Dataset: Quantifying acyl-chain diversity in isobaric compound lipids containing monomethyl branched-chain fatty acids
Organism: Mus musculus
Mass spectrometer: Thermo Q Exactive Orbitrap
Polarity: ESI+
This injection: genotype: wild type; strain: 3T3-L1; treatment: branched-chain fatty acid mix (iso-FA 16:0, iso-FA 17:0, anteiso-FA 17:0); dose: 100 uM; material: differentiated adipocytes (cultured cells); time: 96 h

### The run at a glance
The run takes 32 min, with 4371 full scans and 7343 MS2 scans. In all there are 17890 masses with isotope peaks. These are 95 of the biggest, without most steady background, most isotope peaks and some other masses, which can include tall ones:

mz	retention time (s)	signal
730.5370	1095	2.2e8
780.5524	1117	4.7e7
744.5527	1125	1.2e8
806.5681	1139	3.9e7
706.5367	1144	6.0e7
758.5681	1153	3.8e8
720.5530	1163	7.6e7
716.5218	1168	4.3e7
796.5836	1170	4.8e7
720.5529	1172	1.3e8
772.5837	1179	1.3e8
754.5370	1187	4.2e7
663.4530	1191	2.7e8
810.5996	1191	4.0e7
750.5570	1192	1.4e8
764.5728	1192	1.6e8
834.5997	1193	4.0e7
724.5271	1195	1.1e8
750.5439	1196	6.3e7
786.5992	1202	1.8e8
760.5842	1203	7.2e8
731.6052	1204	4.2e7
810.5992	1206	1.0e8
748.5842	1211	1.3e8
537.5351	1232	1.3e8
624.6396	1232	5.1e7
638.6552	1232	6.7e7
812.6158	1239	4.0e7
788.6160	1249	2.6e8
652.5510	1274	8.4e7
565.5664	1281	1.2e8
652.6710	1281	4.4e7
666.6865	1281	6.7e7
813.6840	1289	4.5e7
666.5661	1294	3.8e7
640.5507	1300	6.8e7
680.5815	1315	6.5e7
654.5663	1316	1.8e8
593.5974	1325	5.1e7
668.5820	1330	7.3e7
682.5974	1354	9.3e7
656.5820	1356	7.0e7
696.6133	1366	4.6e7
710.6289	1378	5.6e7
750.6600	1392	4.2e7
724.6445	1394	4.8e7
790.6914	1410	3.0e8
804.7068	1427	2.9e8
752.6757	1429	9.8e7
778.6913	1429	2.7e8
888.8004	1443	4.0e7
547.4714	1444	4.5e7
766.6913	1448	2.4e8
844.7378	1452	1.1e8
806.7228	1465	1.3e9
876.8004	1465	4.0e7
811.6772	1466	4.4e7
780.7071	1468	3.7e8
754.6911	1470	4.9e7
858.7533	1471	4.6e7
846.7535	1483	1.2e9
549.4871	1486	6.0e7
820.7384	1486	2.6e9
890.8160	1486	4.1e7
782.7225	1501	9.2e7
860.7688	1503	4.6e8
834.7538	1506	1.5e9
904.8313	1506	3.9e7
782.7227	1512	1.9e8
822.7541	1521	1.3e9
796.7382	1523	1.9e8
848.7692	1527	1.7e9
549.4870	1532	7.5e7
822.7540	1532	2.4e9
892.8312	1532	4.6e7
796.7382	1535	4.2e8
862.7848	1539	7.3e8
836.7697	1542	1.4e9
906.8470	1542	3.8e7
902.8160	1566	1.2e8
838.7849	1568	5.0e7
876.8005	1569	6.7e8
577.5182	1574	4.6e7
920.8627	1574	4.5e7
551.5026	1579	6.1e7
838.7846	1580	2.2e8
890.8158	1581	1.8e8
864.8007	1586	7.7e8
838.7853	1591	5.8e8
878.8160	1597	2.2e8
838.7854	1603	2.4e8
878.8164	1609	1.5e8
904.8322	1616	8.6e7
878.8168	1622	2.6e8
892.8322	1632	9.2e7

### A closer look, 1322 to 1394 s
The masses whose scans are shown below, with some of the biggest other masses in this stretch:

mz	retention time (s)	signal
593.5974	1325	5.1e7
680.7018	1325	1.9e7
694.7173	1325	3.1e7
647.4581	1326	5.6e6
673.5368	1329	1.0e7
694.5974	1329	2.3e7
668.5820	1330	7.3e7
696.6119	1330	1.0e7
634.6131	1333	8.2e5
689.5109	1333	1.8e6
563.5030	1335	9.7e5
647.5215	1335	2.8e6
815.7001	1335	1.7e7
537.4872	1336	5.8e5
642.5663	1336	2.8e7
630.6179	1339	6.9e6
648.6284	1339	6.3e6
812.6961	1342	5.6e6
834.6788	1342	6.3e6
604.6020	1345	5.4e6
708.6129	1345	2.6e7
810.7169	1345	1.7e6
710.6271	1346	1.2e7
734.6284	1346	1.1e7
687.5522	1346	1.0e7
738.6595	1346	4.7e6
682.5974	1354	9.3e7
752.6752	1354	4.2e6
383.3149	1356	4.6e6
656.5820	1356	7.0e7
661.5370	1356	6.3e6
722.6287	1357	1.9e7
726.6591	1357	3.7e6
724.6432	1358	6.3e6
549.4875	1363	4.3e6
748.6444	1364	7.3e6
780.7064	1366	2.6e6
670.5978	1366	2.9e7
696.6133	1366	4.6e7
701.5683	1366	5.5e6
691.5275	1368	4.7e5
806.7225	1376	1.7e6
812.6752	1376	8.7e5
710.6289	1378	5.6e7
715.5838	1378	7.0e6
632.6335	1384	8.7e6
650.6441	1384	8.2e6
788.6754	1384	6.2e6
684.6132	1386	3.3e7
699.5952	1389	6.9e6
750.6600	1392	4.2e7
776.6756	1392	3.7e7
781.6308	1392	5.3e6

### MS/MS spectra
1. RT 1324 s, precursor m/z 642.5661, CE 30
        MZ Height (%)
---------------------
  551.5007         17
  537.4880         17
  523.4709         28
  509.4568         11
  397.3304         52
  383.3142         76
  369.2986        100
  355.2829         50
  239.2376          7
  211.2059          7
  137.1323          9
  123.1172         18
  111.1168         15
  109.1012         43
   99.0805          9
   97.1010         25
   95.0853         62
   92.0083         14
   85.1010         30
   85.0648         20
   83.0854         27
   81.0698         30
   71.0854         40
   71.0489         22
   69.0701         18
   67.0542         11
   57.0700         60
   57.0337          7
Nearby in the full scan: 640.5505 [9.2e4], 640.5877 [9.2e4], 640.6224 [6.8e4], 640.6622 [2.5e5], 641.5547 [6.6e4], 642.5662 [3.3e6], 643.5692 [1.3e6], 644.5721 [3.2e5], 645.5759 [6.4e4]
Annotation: Fragment formulas: 383.3142 C23H43O4+, 369.2986 C22H41O4+, 95.0853 C7H11+. triacylglycerol; TG 35:0; C38H72O6; [M+NH4]+.

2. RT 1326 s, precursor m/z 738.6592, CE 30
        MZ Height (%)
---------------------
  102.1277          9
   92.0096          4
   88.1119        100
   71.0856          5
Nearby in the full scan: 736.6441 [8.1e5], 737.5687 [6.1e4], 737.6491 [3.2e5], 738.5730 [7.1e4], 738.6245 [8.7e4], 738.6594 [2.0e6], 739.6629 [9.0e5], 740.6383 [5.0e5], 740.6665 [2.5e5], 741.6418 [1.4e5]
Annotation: The ion is best explained as C45H88NO6+.

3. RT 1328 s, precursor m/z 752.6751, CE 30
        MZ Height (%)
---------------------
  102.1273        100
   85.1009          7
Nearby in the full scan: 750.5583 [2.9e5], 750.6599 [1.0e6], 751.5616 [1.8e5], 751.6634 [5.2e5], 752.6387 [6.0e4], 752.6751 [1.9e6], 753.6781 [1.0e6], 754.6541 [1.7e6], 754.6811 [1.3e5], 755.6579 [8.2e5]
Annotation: Precursor ion composition C46H90NO6+; no structure assigned.

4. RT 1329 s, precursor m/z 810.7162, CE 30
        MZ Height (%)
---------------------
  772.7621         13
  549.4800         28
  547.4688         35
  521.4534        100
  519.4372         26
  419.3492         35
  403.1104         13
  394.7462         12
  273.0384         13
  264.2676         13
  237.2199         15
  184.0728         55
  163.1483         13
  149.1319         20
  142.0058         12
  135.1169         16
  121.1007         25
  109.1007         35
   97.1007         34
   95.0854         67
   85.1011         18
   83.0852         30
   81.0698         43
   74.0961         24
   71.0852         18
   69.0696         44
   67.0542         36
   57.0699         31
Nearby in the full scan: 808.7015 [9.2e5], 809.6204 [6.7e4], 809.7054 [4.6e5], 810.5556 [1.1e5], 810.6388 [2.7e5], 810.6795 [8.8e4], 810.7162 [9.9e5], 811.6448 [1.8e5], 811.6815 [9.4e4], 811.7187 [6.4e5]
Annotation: Small ions: 109.1007 C8H13+, 95.0854 C7H11+, 81.0698 C6H9+, 69.0696 C5H9+, 67.0542 C5H7+. No confident formula. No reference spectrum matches.

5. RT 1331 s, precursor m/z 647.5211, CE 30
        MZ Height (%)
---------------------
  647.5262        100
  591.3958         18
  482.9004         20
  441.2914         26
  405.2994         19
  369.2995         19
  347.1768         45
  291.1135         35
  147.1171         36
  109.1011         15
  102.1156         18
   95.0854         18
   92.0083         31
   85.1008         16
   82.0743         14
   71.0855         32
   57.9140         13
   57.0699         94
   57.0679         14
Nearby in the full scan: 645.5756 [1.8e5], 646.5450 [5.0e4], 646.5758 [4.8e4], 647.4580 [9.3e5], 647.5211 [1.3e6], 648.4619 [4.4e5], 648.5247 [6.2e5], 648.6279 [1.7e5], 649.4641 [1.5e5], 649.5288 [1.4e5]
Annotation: Comes out with scan 1, and together they fit one molecule, C38H72O6, as [M+NH4]+ there and [M+Na]+ here. From this scan alone: Small ions: 109.1011 C8H13+, 95.0854 C7H11+, 85.1008 C6H13+, 71.0855 C5H11+, 57.0699 C4H9+. No confident formula. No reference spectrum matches.

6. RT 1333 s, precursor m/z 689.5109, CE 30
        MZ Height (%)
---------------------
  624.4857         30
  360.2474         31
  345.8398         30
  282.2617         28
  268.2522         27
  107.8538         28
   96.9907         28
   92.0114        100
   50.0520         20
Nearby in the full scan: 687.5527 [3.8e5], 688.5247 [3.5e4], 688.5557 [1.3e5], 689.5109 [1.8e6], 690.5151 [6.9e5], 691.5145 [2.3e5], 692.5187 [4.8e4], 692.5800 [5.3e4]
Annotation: Composition C40H74KO6+; not identified further. Another ion of the same compound would help confirm this.

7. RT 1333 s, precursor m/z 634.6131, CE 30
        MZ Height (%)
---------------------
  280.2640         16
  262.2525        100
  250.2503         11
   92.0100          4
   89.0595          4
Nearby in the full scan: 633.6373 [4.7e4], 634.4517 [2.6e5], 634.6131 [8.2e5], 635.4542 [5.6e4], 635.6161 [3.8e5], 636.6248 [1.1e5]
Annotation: A weak lead: Cer 41:2;O2, C41H79NO3, [M+H]+.

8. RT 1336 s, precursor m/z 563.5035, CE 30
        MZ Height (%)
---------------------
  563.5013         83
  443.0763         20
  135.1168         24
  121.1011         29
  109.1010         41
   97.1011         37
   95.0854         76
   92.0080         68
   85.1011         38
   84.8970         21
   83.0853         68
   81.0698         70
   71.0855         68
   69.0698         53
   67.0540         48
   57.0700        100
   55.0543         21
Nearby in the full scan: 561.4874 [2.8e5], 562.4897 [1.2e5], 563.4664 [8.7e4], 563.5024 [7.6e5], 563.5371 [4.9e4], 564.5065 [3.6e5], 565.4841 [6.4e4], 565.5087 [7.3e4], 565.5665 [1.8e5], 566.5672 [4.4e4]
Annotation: Fragments: 95.0854 C7H11+, 57.0700 C4H9+. Tentative composition C36H67O4+.

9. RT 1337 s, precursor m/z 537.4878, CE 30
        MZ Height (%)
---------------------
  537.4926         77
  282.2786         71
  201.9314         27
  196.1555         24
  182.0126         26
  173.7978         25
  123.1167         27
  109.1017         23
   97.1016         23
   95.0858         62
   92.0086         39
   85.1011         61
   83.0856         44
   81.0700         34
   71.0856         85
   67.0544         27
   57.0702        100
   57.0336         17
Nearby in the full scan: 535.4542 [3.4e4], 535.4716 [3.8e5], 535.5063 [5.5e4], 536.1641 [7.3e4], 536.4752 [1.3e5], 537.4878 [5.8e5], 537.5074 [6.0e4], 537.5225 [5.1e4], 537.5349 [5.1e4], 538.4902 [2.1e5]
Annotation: Small ions: 95.0858 C7H11+, 85.1011 C6H13+, 83.0856 C6H11+, 71.0856 C5H11+, 57.0702 C4H9+. No confident formula. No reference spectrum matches.

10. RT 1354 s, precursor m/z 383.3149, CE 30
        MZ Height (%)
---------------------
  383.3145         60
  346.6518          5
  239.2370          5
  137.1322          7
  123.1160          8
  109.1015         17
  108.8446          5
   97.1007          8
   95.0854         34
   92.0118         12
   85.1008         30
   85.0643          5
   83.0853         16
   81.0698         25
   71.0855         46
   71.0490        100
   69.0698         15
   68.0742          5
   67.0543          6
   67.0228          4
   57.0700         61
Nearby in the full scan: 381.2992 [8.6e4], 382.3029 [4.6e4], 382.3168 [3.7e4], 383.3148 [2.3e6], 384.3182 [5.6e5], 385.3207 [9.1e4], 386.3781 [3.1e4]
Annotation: Fragments: 71.0490 C4H7O+, 57.0700 C4H9+. Composition C23H43O4+; not identified further. Class: Glycerolipids. May be an in-source fragment.

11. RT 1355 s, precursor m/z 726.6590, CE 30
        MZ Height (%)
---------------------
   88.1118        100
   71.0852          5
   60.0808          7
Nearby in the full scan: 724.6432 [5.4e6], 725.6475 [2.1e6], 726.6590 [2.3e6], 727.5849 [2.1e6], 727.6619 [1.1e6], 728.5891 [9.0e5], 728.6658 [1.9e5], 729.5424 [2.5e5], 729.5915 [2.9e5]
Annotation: Fragment formulas: 88.1118 C5H14N+, 71.0852 C5H11+, 60.0808 C3H10N+. Tentative composition C44H88NO6+.

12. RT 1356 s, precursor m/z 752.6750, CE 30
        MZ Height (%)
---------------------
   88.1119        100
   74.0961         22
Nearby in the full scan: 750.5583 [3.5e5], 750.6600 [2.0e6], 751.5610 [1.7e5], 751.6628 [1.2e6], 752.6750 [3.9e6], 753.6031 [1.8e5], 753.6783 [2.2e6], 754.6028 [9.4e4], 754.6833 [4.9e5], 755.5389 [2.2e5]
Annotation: Tentative composition C46H90NO6+.

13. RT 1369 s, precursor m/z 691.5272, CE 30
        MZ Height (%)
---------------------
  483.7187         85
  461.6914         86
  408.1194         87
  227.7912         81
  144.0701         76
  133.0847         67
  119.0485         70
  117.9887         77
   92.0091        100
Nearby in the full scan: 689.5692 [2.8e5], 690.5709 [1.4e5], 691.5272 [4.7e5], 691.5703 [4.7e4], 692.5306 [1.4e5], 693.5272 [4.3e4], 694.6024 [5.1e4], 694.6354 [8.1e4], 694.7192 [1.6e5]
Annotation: Composition C40H76KO6+; not identified further. Another ion of the same compound would help confirm this. Some main peaks are unassigned, so the spectrum may be mixed.

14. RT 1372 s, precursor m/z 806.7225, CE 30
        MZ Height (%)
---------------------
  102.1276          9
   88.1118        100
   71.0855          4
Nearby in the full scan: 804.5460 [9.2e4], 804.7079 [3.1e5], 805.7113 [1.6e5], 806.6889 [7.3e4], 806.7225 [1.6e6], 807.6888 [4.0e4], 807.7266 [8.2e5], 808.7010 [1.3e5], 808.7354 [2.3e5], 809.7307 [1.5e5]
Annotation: Composition C50H96NO6+; not identified further. Class: Glycerolipids.

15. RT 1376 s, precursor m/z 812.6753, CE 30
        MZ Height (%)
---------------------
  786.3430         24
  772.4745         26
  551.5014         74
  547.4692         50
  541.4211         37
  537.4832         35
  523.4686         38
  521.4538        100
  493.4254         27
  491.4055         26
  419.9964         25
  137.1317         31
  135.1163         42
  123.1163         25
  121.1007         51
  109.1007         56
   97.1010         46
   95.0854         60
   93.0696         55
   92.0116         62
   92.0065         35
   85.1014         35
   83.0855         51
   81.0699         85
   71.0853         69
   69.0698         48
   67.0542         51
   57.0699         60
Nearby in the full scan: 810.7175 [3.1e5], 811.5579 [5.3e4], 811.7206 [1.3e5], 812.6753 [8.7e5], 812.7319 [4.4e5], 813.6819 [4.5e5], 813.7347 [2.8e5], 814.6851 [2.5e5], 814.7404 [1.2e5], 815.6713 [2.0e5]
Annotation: Assigned product ions: 551.5014 C35H67O4+, 521.4538 C33H61O4+, 81.0699 C6H9+, 71.0853 C5H11+. Ion C51H90NO6+, likely [M+NH4]+ of C51H86O6; structure open. Class: Glycerolipids.

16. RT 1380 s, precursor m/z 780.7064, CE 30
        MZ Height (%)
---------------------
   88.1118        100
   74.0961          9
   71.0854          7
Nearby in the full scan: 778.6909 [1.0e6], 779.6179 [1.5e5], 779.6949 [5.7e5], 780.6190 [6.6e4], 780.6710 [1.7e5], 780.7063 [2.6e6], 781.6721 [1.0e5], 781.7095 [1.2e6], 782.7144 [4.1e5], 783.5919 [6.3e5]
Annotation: Composition C48H94NO6+; not identified further. Class: Glycerolipids.

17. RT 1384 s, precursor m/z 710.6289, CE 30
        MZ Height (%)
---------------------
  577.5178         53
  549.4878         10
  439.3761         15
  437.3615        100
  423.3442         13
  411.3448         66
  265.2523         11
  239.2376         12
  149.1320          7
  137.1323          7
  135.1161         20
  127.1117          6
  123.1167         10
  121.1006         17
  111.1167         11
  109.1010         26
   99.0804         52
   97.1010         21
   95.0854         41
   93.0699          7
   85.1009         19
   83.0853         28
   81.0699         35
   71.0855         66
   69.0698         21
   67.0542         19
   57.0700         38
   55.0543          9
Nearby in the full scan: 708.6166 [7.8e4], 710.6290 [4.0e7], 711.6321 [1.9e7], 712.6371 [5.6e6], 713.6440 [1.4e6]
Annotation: Assigned ions: 577.5178 C37H69O4+, 437.3615 C27H49O4+, 411.3448 C25H47O4+, 99.0804 C6H11O+, 95.0854 C7H11+, 71.0855 C5H11+. [M+NH4]+ of TG 40:1, C43H80O6 (rule-based lipid annotation).

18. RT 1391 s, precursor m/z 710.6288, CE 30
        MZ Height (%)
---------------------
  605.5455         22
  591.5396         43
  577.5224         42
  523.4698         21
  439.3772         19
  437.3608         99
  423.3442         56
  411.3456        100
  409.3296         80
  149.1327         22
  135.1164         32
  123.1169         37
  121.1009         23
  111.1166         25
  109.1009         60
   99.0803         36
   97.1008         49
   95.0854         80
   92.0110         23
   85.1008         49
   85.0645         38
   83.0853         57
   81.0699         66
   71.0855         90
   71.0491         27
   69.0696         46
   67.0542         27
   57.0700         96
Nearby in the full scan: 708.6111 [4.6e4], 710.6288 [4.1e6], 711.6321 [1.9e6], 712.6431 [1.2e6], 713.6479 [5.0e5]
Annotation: Assigned ions: 437.3608 C27H49O4+, 411.3456 C25H47O4+, 409.3296 C25H45O4+, 95.0854 C7H11+, 71.0855 C5H11+, 57.0700 C4H9+. triacylglycerol; TG 40:1; C43H80O6; [M+NH4]+.

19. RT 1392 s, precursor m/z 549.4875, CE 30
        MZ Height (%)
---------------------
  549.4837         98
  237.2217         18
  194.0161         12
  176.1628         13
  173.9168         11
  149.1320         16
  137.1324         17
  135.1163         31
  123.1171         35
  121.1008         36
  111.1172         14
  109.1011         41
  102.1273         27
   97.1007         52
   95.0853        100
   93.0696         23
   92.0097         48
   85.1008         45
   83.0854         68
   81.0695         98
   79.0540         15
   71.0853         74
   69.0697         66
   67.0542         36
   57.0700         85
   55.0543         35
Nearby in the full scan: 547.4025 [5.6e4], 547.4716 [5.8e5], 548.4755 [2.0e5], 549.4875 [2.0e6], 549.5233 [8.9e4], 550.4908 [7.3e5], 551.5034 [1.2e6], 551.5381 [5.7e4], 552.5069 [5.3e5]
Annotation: Fragment formulas: 95.0853 C7H11+, 81.0695 C6H9+, 57.0700 C4H9+. Ion C35H65O4+, likely [M+H-H2O]+ of C35H66O5; structure open. Class: Glycerolipids.

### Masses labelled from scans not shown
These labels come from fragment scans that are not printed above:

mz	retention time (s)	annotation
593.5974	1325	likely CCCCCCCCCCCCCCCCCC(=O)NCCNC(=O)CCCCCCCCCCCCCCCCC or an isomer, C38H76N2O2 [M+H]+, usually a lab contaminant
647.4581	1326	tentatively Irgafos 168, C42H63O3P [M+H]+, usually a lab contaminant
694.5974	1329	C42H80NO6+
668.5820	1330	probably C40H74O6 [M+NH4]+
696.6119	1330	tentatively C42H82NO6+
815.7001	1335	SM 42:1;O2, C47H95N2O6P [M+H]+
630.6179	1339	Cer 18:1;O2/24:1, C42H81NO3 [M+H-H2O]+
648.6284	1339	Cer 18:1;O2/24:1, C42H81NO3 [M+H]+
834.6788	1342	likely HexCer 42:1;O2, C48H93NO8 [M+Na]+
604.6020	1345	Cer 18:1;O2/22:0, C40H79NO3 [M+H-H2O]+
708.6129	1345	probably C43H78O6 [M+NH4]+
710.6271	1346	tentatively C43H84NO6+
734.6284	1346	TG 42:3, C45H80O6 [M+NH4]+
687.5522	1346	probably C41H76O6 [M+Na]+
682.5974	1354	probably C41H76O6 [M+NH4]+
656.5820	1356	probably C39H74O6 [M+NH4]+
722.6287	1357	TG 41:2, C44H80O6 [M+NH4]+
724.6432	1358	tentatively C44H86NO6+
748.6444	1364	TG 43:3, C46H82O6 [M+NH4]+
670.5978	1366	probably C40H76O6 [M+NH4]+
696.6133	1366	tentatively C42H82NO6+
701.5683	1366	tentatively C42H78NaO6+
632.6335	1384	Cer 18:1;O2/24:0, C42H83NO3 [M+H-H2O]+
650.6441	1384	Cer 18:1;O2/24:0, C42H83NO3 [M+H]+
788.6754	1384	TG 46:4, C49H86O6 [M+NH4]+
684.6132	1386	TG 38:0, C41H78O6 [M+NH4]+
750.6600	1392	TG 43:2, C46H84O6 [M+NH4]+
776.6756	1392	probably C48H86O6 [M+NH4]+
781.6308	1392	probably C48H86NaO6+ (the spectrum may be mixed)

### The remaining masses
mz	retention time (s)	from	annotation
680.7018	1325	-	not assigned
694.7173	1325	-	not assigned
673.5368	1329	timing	probably [M+Na]+ of the molecule that gives 668.5820 (C40H74O6)
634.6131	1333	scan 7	tentatively Cer 41:2;O2, C41H79NO3 [M+H]+
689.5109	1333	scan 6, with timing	probably [M+K]+ of the molecule that gives 668.5820 (C40H74O6)
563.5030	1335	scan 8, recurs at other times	tentatively C36H67O4+ (perhaps background, or a peak's tail)
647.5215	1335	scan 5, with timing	probably [M+Na]+ of the molecule that gives 642.5663 (TG 35:0)
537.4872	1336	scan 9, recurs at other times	not assigned (perhaps background, or a peak's tail)
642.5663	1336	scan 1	TG 35:0, C38H72O6 [M+NH4]+
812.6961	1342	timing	probably [M+H]+ of the molecule that gives 834.6788 (likely HexCer 42:1;O2)
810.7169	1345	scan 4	not assigned
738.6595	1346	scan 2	C45H88NO6+
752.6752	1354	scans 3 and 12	C46H90NO6+
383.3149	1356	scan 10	C23H43O4+
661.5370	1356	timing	probably [M+Na]+ of the molecule that gives 656.5820 (C39H74O6)
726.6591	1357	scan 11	tentatively C44H88NO6+
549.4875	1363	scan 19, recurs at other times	probably C35H66O5 [M+H-H2O]+ (perhaps background, or a peak's tail)
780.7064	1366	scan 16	C48H94NO6+
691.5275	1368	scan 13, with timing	probably [M+K]+ of the molecule that gives 670.5978 (C40H76O6)
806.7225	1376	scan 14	C50H96NO6+
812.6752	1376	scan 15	probably C51H86O6 [M+NH4]+
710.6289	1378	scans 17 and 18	TG 40:1, C43H80O6 [M+NH4]+
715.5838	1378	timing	probably [M+Na]+ of the molecule that gives 710.6289 (TG 40:1)
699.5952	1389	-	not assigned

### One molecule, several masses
- At 1330 s, 3 masses probably come from one molecule, C40H74O6: 668.5820 [M+NH4]+, 673.5368 [M+Na]+ and 689.5109 [M+K]+.
- At 1336 s, 2 masses probably come from one molecule, TG 35:0 (C38H72O6): 642.5663 [M+NH4]+ and 647.5215 [M+Na]+.
- At 1342 s, 2 masses probably come from one molecule, likely HexCer 42:1;O2 (C48H93NO8): 834.6788 [M+Na]+ and 812.6961 [M+H]+.
- At 1356 s, 2 masses probably come from one molecule, C39H74O6: 656.5820 [M+NH4]+ and 661.5370 [M+Na]+.
- At 1366 s, 2 masses probably come from one molecule, C40H76O6: 670.5978 [M+NH4]+ and 691.5275 [M+K]+.
- At 1378 s, 2 masses probably come from one molecule, TG 40:1 (C43H80O6): 710.6289 [M+NH4]+ and 715.5838 [M+Na]+.